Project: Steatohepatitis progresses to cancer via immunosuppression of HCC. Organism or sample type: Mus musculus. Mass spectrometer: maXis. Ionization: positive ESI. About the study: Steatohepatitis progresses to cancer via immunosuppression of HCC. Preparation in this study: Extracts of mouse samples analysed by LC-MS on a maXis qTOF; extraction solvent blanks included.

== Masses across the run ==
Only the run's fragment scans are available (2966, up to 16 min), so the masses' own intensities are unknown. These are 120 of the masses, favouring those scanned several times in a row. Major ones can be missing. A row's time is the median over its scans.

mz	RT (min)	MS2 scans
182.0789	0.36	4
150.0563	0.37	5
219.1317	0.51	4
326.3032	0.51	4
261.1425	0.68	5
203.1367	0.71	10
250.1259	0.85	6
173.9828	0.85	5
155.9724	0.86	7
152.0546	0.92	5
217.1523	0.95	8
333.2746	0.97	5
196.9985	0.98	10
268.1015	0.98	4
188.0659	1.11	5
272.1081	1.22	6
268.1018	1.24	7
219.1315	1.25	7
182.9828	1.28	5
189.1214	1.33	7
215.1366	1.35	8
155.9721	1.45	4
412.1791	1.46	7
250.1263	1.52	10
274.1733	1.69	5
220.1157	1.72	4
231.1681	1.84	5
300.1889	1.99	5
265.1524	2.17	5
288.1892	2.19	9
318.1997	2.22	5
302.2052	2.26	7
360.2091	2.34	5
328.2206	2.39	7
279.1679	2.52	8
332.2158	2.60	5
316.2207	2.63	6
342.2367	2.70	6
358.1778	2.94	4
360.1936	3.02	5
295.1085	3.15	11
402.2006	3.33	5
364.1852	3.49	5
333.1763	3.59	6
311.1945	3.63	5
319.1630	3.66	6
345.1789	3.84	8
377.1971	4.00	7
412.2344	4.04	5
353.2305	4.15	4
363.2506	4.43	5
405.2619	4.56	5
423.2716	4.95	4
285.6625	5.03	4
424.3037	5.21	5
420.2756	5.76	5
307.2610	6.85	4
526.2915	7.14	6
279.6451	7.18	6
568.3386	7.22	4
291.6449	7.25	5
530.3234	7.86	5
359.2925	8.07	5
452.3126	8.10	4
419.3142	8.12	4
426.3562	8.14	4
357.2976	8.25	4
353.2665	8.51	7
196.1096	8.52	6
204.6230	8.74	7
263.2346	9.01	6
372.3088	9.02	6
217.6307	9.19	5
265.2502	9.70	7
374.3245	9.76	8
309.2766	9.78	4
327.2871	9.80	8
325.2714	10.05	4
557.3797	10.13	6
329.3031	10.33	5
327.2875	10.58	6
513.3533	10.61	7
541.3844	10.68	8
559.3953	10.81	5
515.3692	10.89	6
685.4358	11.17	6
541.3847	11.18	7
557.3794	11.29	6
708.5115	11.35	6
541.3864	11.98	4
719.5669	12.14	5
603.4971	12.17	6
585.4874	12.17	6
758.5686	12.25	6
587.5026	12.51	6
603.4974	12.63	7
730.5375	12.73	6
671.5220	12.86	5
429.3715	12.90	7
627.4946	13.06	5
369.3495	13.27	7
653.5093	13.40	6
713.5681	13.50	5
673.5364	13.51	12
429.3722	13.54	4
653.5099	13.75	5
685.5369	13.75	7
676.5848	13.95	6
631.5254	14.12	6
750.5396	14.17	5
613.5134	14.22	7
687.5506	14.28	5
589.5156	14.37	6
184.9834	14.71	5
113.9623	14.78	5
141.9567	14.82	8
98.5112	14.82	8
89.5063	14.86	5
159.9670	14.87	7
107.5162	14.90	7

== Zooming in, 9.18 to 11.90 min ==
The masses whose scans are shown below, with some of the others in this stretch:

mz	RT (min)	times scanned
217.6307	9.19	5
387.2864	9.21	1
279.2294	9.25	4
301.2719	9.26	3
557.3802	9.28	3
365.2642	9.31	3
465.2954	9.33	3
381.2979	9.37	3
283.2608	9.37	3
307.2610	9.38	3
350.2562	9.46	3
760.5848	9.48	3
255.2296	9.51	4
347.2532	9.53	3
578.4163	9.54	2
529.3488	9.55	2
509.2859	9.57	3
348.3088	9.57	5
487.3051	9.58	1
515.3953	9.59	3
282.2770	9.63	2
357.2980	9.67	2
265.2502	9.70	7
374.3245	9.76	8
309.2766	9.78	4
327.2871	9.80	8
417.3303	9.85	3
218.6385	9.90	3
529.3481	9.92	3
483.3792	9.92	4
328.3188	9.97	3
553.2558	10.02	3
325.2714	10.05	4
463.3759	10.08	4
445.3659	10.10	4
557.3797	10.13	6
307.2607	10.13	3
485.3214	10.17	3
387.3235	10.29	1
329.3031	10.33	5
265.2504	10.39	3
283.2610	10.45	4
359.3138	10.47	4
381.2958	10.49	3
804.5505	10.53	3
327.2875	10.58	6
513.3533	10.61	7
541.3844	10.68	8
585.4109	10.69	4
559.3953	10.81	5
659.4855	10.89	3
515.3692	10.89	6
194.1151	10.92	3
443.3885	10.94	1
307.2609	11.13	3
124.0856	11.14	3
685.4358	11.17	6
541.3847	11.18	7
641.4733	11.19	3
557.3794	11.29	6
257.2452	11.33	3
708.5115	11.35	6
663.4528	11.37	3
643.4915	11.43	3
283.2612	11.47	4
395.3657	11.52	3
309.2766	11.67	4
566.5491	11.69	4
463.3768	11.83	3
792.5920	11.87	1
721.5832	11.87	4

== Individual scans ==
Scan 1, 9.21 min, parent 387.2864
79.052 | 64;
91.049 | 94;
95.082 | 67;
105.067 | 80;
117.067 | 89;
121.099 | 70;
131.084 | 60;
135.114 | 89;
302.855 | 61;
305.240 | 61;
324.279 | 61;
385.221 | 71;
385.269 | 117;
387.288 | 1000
Composition C25H39O3+; not identified further. A better scan would help confirm this.

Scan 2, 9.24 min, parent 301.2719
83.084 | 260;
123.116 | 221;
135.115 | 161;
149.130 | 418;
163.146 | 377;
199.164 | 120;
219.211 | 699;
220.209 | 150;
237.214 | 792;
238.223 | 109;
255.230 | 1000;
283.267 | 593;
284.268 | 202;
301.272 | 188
Ion C18H37O3+, likely [M+H]+ of C18H36O3; structure open. Class: Fatty Acyls.
Structure candidates for C18H36O3 [M+H]+, most likely first:
- 6% ethyl 10-hydroxyhexadecanoate, CCCCCCC(O)CCCCCCCCC(=O)OCC
- 5% ethyl 11-hydroxyhexadecanoate, CCCCCC(O)CCCCCCCCCC(=O)OCC
- 4% ethyl 16-hydroxyhexadecanoate, CCOC(=O)CCCCCCCCCCCCCCCO
- 85% something else
Assigned peaks:
- 301.272 precursor
- 255.230 C16H31O2+ loss of C2H6O
- 163.146 C12H19+
- 149.130 C11H17+
- 135.115 C10H15+
- 123.116 C9H15+
- 83.084 C6H11+

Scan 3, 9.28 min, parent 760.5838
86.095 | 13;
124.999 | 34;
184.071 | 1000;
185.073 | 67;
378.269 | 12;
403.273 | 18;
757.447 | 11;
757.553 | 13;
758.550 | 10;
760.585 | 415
Level 3: PC 34:1 | C42H82NO8P | [M+H]+.
Assigned peaks:
- 760.585 precursor
- 184.071 C5H15NO4P+

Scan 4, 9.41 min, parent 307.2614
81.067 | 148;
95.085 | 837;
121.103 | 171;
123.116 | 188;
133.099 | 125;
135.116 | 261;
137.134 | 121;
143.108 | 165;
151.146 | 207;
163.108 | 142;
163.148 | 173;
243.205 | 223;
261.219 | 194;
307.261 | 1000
Composition C20H35O2+; not identified further. Class: Fatty Acyls.
Assigned peaks:
- 307.261 precursor
- 261.219 C18H29O+ loss of C2H6O
- 151.146 C11H19+
- 135.116 C10H15+
- 133.099 C10H13+
- 123.116 C9H15+
- 95.085 C7H11+

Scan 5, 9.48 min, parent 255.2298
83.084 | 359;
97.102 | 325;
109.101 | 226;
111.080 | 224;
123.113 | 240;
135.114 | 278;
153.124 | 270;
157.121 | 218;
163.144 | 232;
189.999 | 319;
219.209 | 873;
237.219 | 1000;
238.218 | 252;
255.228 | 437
Composition C16H31O2+; not identified further.
Assigned peaks:
- 255.228 precursor
- 237.219 C16H29O+ loss of H2O
- 219.209 C16H27+ loss of 2 H2O
- 157.121 C9H17O2+ loss of C7H14
- 111.080 C7H11O+
- 109.101 C8H13+
- 83.084 C6H11+

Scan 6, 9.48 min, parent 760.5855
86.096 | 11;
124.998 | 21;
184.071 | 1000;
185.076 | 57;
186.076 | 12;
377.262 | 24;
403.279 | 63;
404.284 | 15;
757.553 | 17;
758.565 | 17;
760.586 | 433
phosphatidylcholine; PC 34:1; C42H82NO8P; [M+H]+. Sum composition; the individual chains are not resolved.
Assigned peaks:
- 760.586 precursor
- 403.279 C25H39O4+
- 184.071 C5H15NO4P+

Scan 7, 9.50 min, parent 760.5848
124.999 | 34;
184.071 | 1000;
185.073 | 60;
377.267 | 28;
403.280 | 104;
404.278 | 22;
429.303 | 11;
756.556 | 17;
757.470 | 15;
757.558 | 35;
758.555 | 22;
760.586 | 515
Level 3: PC 34:1 | C42H82NO8P | [M+H]+. Sum composition; the individual chains are not resolved.
Assigned peaks:
- 760.586 precursor
- 403.280 C25H39O4+
- 184.071 C5H15NO4P+

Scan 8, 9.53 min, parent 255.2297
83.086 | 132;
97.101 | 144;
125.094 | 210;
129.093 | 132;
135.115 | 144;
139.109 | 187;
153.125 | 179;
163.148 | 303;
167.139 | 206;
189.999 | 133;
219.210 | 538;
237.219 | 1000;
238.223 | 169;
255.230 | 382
Composition C16H31O2+; not identified further.
Assigned peaks:
- 255.230 precursor
- 237.219 C16H29O+ loss of H2O
- 219.210 C16H27+ loss of 2 H2O
- 153.125 C10H17O+
- 135.115 C10H15+
- 125.094 C8H13O+
- 97.101 C7H13+

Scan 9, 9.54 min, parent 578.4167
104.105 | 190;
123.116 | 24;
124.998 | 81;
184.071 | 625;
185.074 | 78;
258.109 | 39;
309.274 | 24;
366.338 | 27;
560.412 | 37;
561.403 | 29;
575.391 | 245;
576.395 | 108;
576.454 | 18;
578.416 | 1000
Fragments are those of a lysophosphatidylcholine. Mass fits LPC 22:1, C30H60NO7P, as [M+H]+.
Assigned peaks:
- 578.416 precursor
- 184.071 C5H15NO4P+
- 124.998 C2H6O4P+
- 104.105 C5H14NO+

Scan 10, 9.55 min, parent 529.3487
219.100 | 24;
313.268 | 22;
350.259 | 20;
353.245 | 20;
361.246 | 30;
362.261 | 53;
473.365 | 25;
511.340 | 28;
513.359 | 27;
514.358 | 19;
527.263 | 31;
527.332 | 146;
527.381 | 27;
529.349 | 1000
Ion formula probably C30H50NaO6+. A better scan would help confirm this.

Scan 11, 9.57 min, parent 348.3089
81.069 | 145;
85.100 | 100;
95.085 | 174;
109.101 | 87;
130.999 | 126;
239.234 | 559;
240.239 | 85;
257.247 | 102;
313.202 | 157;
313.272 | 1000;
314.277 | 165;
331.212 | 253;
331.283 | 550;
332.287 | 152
[M+NH4]+ of C19H38O4. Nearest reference: MG 16:0; the fit is partial. The spectrum gives chain length, not branching or attachment site. (monoacylglycerol).
Assigned peaks:
- 331.283 C19H39O4+ loss of NH3
- 313.272 C19H37O3+ loss of H2O + NH3
- 239.234 C16H31O+
- 109.101 C8H13+
- 95.085 C7H11+
- 85.100 C6H13+
- 81.069 C6H9+

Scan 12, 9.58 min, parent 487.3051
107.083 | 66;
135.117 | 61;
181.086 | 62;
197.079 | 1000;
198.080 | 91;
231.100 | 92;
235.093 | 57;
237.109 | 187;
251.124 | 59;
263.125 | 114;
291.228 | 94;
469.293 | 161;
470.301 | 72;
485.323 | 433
Composition C29H43O6+; not identified further.
Assigned peaks:
- 469.293 C29H41O5+ loss of H2O
- 291.228 C19H31O2+
- 263.125 C15H19O4+
- 251.124 C14H19O4+
- 237.109 C13H17O4+
- 235.093 C13H15O4+
- 231.100 C14H15O3+
- 197.079 C10H13O4+
- 181.086 C10H13O3+
- 135.117 C10H15+
- 107.083 C8H11+

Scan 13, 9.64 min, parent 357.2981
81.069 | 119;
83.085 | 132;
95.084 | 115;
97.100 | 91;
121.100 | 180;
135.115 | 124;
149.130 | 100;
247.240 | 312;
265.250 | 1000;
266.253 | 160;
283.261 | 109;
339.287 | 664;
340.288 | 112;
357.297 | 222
MG 18:1, C21H40O4, [M+H]+ (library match). Class: monoacylglycerol.
Assigned peaks:
- 357.297 precursor
- 339.287 C21H39O3+ loss of H2O
- 283.261 C18H35O2+ loss of C3H6O2
- 265.250 C18H33O+ loss of C3H8O3
- 247.240 C18H31+
- 149.130 C11H17+
- 135.115 C10H15+
- 121.100 C9H13+
- 97.100 C7H13+
- 95.084 C7H11+
- 83.085 C6H11+
- 81.069 C6H9+

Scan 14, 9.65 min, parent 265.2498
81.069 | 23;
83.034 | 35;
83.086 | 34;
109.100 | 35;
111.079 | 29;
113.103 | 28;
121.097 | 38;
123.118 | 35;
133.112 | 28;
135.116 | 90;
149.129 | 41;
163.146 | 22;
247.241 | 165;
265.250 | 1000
Composition C18H33O+; not identified further. Possibly formed in the source.
Assigned peaks:
- 265.250 precursor
- 247.241 C18H31+ loss of H2O
- 163.146 C12H19+
- 135.116 C10H15+
- 111.079 C7H11O+
- 109.100 C8H13+
- 81.069 C6H9+

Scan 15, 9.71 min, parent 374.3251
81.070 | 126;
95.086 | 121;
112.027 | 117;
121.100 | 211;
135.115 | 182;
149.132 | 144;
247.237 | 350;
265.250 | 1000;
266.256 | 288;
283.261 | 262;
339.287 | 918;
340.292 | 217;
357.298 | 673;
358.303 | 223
Lipid MG 18:1 (C21H40O4, [M+NH4]+); chains and positions are not fixed.
Assigned peaks:
- 357.298 C21H41O4+ loss of NH3
- 339.287 C21H39O3+ loss of H2O + NH3
- 283.261 C18H35O2+ loss of C3H9NO2
- 265.250 C18H33O+
- 149.132 C11H17+
- 135.115 C10H15+
- 121.100 C9H13+
- 95.086 C7H11+
- 81.070 C6H9+

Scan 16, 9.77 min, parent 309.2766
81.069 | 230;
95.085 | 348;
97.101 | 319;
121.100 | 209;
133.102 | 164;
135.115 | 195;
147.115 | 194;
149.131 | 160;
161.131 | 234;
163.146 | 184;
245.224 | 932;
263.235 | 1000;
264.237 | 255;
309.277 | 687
FA 18:2 ethyl ester, C20H36O2, [M+H]+ (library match). The chain is known only by its carbons and double bonds. Compound class: fatty acid ester.
Assigned peaks:
- 309.277 precursor
- 263.235 C18H31O+ loss of C2H6O
- 245.224 C18H29+
- 163.146 C12H19+
- 161.131 C12H17+
- 149.131 C11H17+
- 147.115 C11H15+
- 135.115 C10H15+
- 121.100 C9H13+
- 97.101 C7H13+
- 95.085 C7H11+
- 81.069 C6H9+

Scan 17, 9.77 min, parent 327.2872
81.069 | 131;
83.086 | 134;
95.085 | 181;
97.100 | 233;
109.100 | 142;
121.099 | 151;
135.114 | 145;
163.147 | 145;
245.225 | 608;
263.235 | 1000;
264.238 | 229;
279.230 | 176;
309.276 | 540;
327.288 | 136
Composition C20H39O3+; not identified further. Class: Fatty Acyls.
Assigned peaks:
- 327.288 precursor
- 309.276 C20H37O2+ loss of H2O
- 279.230 C18H31O2+
- 263.235 C18H31O+
- 245.225 C18H29+
- 163.147 C12H19+
- 121.099 C9H13+
- 109.100 C8H13+
- 97.100 C7H13+
- 95.085 C7H11+
- 81.069 C6H9+

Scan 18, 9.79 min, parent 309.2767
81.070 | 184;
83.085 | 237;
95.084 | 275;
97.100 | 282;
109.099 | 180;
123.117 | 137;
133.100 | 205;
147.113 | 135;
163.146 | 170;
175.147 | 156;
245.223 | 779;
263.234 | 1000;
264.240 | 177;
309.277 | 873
Ion C20H37O2+, likely [M+H]+ of C20H36O2; structure open. Class: Fatty Acyls.
Assigned peaks:
- 309.277 precursor
- 263.234 C18H31O+ loss of C2H6O
- 245.223 C18H29+
- 163.146 C12H19+
- 133.100 C10H13+
- 123.117 C9H15+
- 109.099 C8H13+
- 97.100 C7H13+
- 95.084 C7H11+
- 83.085 C6H11+
- 81.070 C6H9+

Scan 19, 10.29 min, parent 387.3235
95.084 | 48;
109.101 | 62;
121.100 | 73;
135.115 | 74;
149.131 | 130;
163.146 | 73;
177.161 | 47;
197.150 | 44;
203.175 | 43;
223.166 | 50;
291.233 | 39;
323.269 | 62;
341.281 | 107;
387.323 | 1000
Ion formula probably C26H43O2+. Class: Steroids and steroid derivatives.
Structure candidates, most likely first:
- 16% CCOC(=O)CCC(C)C1CCC2C3CCC4CC(O)CCC4(C)C3CCC12C as [M+H-H2O]+
- 13% CCOC(=O)CCC(C)C1CCC2C3CC=C4CCCCC4(C)C3CCC12C as [M+H]+
- 71% something else
Assigned peaks:
- 387.323 precursor
- 341.281 C24H37O+ loss of C2H6O
- 323.269 C24H35+
- 223.166 C14H23O2+
- 197.150 C12H21O2+
- 177.161 C13H21+
- 163.146 C12H19+
- 149.131 C11H17+
- 135.115 C10H15+
- 121.100 C9H13+
- 109.101 C8H13+
- 95.084 C7H11+

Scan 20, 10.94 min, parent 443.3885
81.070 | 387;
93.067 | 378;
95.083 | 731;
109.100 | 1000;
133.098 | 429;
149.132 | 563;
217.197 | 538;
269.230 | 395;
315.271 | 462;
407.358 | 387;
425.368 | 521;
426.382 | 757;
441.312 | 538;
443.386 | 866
Ion formula probably C30H51O2+.

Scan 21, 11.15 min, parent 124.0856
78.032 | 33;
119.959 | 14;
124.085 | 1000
Composition C6H10N3+; not identified further. A better scan would help confirm this.

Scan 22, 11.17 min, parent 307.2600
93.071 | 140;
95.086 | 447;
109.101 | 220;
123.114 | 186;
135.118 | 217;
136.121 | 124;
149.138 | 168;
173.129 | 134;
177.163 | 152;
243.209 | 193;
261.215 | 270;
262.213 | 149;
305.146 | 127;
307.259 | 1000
Ion formula probably C20H35O2+.

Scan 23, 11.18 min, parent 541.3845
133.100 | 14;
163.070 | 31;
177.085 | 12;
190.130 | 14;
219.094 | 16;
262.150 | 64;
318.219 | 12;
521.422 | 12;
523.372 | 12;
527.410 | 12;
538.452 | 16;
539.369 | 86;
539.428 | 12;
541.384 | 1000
Neutral losses: H2O to 523.372. Small ions: 133.100 C10H13+.

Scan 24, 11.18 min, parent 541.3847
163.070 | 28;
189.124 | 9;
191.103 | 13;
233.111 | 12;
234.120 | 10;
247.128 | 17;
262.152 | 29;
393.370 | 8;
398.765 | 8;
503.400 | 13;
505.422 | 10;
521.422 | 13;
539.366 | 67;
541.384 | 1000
Ranked ion formulas (unconfirmed): C32H54NaO5+ 0.29.

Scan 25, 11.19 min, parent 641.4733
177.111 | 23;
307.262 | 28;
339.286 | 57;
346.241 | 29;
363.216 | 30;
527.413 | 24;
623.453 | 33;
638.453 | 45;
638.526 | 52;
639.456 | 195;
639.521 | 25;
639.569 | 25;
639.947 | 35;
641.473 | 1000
Ion formula probably C40H65O6+. A better scan would help confirm this.

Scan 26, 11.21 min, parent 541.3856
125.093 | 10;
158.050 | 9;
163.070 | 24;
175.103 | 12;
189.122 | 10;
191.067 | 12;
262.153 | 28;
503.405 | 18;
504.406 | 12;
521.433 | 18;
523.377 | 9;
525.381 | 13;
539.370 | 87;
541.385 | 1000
Ion formula probably C32H54NaO5+. This ion alone may not settle the call.

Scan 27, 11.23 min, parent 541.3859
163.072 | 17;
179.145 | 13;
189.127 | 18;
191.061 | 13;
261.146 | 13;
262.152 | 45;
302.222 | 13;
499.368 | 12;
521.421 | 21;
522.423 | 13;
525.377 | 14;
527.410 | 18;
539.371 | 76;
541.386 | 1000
Ion formula probably C32H54NaO5+. This ion alone may not settle the call.

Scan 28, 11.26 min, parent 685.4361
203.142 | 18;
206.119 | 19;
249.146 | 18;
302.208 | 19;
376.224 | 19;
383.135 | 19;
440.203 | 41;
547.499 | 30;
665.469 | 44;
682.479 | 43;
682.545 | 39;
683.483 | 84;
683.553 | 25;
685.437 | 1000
Unassigned.

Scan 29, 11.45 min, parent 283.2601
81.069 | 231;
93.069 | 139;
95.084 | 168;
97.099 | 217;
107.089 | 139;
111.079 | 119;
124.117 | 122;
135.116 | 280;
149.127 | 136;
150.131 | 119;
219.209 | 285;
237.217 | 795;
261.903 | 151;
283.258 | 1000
A weak lead: FA 16:1 ethyl ester, C18H34O2, [M+H]+.
Assigned peaks:
- 283.258 precursor
- 237.217 C16H29O+ loss of C2H6O
- 219.209 C16H27+
- 135.116 C10H15+
- 111.079 C7H11O+
- 97.099 C7H13+
- 95.084 C7H11+
- 93.069 C7H9+
- 81.069 C6H9+

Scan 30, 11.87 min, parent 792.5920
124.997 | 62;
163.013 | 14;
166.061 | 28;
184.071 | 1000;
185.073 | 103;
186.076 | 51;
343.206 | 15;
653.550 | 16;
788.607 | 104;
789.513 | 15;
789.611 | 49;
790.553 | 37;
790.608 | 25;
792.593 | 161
Ion C46H83NO7P+, likely [M+H]+ of C46H82NO7P; structure open. Class: Glycerophospholipids.
Assigned peaks:
- 184.071 C5H15NO4P+

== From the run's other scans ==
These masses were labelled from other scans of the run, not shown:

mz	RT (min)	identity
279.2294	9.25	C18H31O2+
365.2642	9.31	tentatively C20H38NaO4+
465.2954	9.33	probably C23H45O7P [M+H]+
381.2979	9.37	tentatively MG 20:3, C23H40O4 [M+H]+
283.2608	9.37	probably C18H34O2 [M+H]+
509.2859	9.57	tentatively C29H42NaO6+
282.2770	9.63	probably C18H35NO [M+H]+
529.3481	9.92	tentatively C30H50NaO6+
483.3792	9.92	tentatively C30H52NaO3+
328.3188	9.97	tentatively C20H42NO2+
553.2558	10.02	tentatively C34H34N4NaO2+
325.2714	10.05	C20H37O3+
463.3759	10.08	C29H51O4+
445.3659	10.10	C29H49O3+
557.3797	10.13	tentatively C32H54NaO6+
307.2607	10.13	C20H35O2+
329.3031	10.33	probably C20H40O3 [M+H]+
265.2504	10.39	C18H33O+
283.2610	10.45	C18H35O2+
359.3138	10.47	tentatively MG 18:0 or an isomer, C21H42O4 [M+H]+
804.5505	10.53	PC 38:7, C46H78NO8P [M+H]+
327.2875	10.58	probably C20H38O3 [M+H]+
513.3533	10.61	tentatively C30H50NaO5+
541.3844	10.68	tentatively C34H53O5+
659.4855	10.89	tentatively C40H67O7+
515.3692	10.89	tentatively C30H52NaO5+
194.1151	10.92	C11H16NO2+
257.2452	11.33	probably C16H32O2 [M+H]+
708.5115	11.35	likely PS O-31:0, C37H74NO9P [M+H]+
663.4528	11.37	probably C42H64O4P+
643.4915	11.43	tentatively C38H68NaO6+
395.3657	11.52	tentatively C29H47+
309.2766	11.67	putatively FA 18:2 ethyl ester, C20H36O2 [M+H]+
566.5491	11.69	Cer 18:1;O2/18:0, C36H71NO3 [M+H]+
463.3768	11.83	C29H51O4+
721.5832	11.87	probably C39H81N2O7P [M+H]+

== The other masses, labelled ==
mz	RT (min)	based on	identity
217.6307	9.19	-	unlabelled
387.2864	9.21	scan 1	probably C25H39O3+
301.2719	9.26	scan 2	probably C18H36O3 [M+H]+
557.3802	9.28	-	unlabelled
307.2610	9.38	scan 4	C20H35O2+
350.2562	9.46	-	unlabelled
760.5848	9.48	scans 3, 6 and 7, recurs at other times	PC 34:1, C42H82NO8P [M+H]+ (perhaps background, or a peak's tail)
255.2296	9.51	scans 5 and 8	C16H31O2+
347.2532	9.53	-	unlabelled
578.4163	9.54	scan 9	LPC 22:1, C30H60NO7P [M+H]+
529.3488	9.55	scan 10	tentatively C30H50NaO6+
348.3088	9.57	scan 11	tentatively MG 16:0 or an isomer, C19H38O4 [M+NH4]+
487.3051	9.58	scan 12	C29H43O6+
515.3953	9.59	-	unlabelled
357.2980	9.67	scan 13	putatively MG 18:1, C21H40O4 [M+H]+
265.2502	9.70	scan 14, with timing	probably [M+H-NH3]+ of the molecule that gives 282.2770 (C18H35NO)
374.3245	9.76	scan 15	MG 18:1, C21H40O4 [M+NH4]+
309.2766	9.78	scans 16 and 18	putatively FA 18:2 ethyl ester, C20H36O2 [M+H]+
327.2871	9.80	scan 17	C20H39O3+
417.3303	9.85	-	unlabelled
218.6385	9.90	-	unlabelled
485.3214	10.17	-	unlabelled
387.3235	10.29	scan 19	tentatively C26H43O2+
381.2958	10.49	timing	probably [M+Na]+ of the molecule that gives 359.3138 (tentatively MG 18:0 or an isomer)
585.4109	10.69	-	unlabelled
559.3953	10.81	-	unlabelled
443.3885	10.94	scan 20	tentatively C30H51O2+
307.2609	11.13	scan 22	tentatively C20H35O2+
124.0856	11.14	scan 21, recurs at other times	probably C6H10N3+ (perhaps background, or a peak's tail)
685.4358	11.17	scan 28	unlabelled
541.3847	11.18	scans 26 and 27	tentatively C32H54NaO5+
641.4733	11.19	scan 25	tentatively C40H65O6+
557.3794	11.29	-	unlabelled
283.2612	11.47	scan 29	tentatively FA 16:1 ethyl ester, C18H34O2 [M+H]+
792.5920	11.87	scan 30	probably C46H82NO7P [M+H]+

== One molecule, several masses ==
- At 9.63 min, 2 masses probably come from one molecule, C18H35NO: 282.2770 [M+H]+ and 265.2502 [M+H-NH3]+.
- At 10.47 min, 2 masses probably come from one molecule, tentatively MG 18:0 or an isomer (C21H42O4): 359.3138 [M+H]+ and 381.2958 [M+Na]+.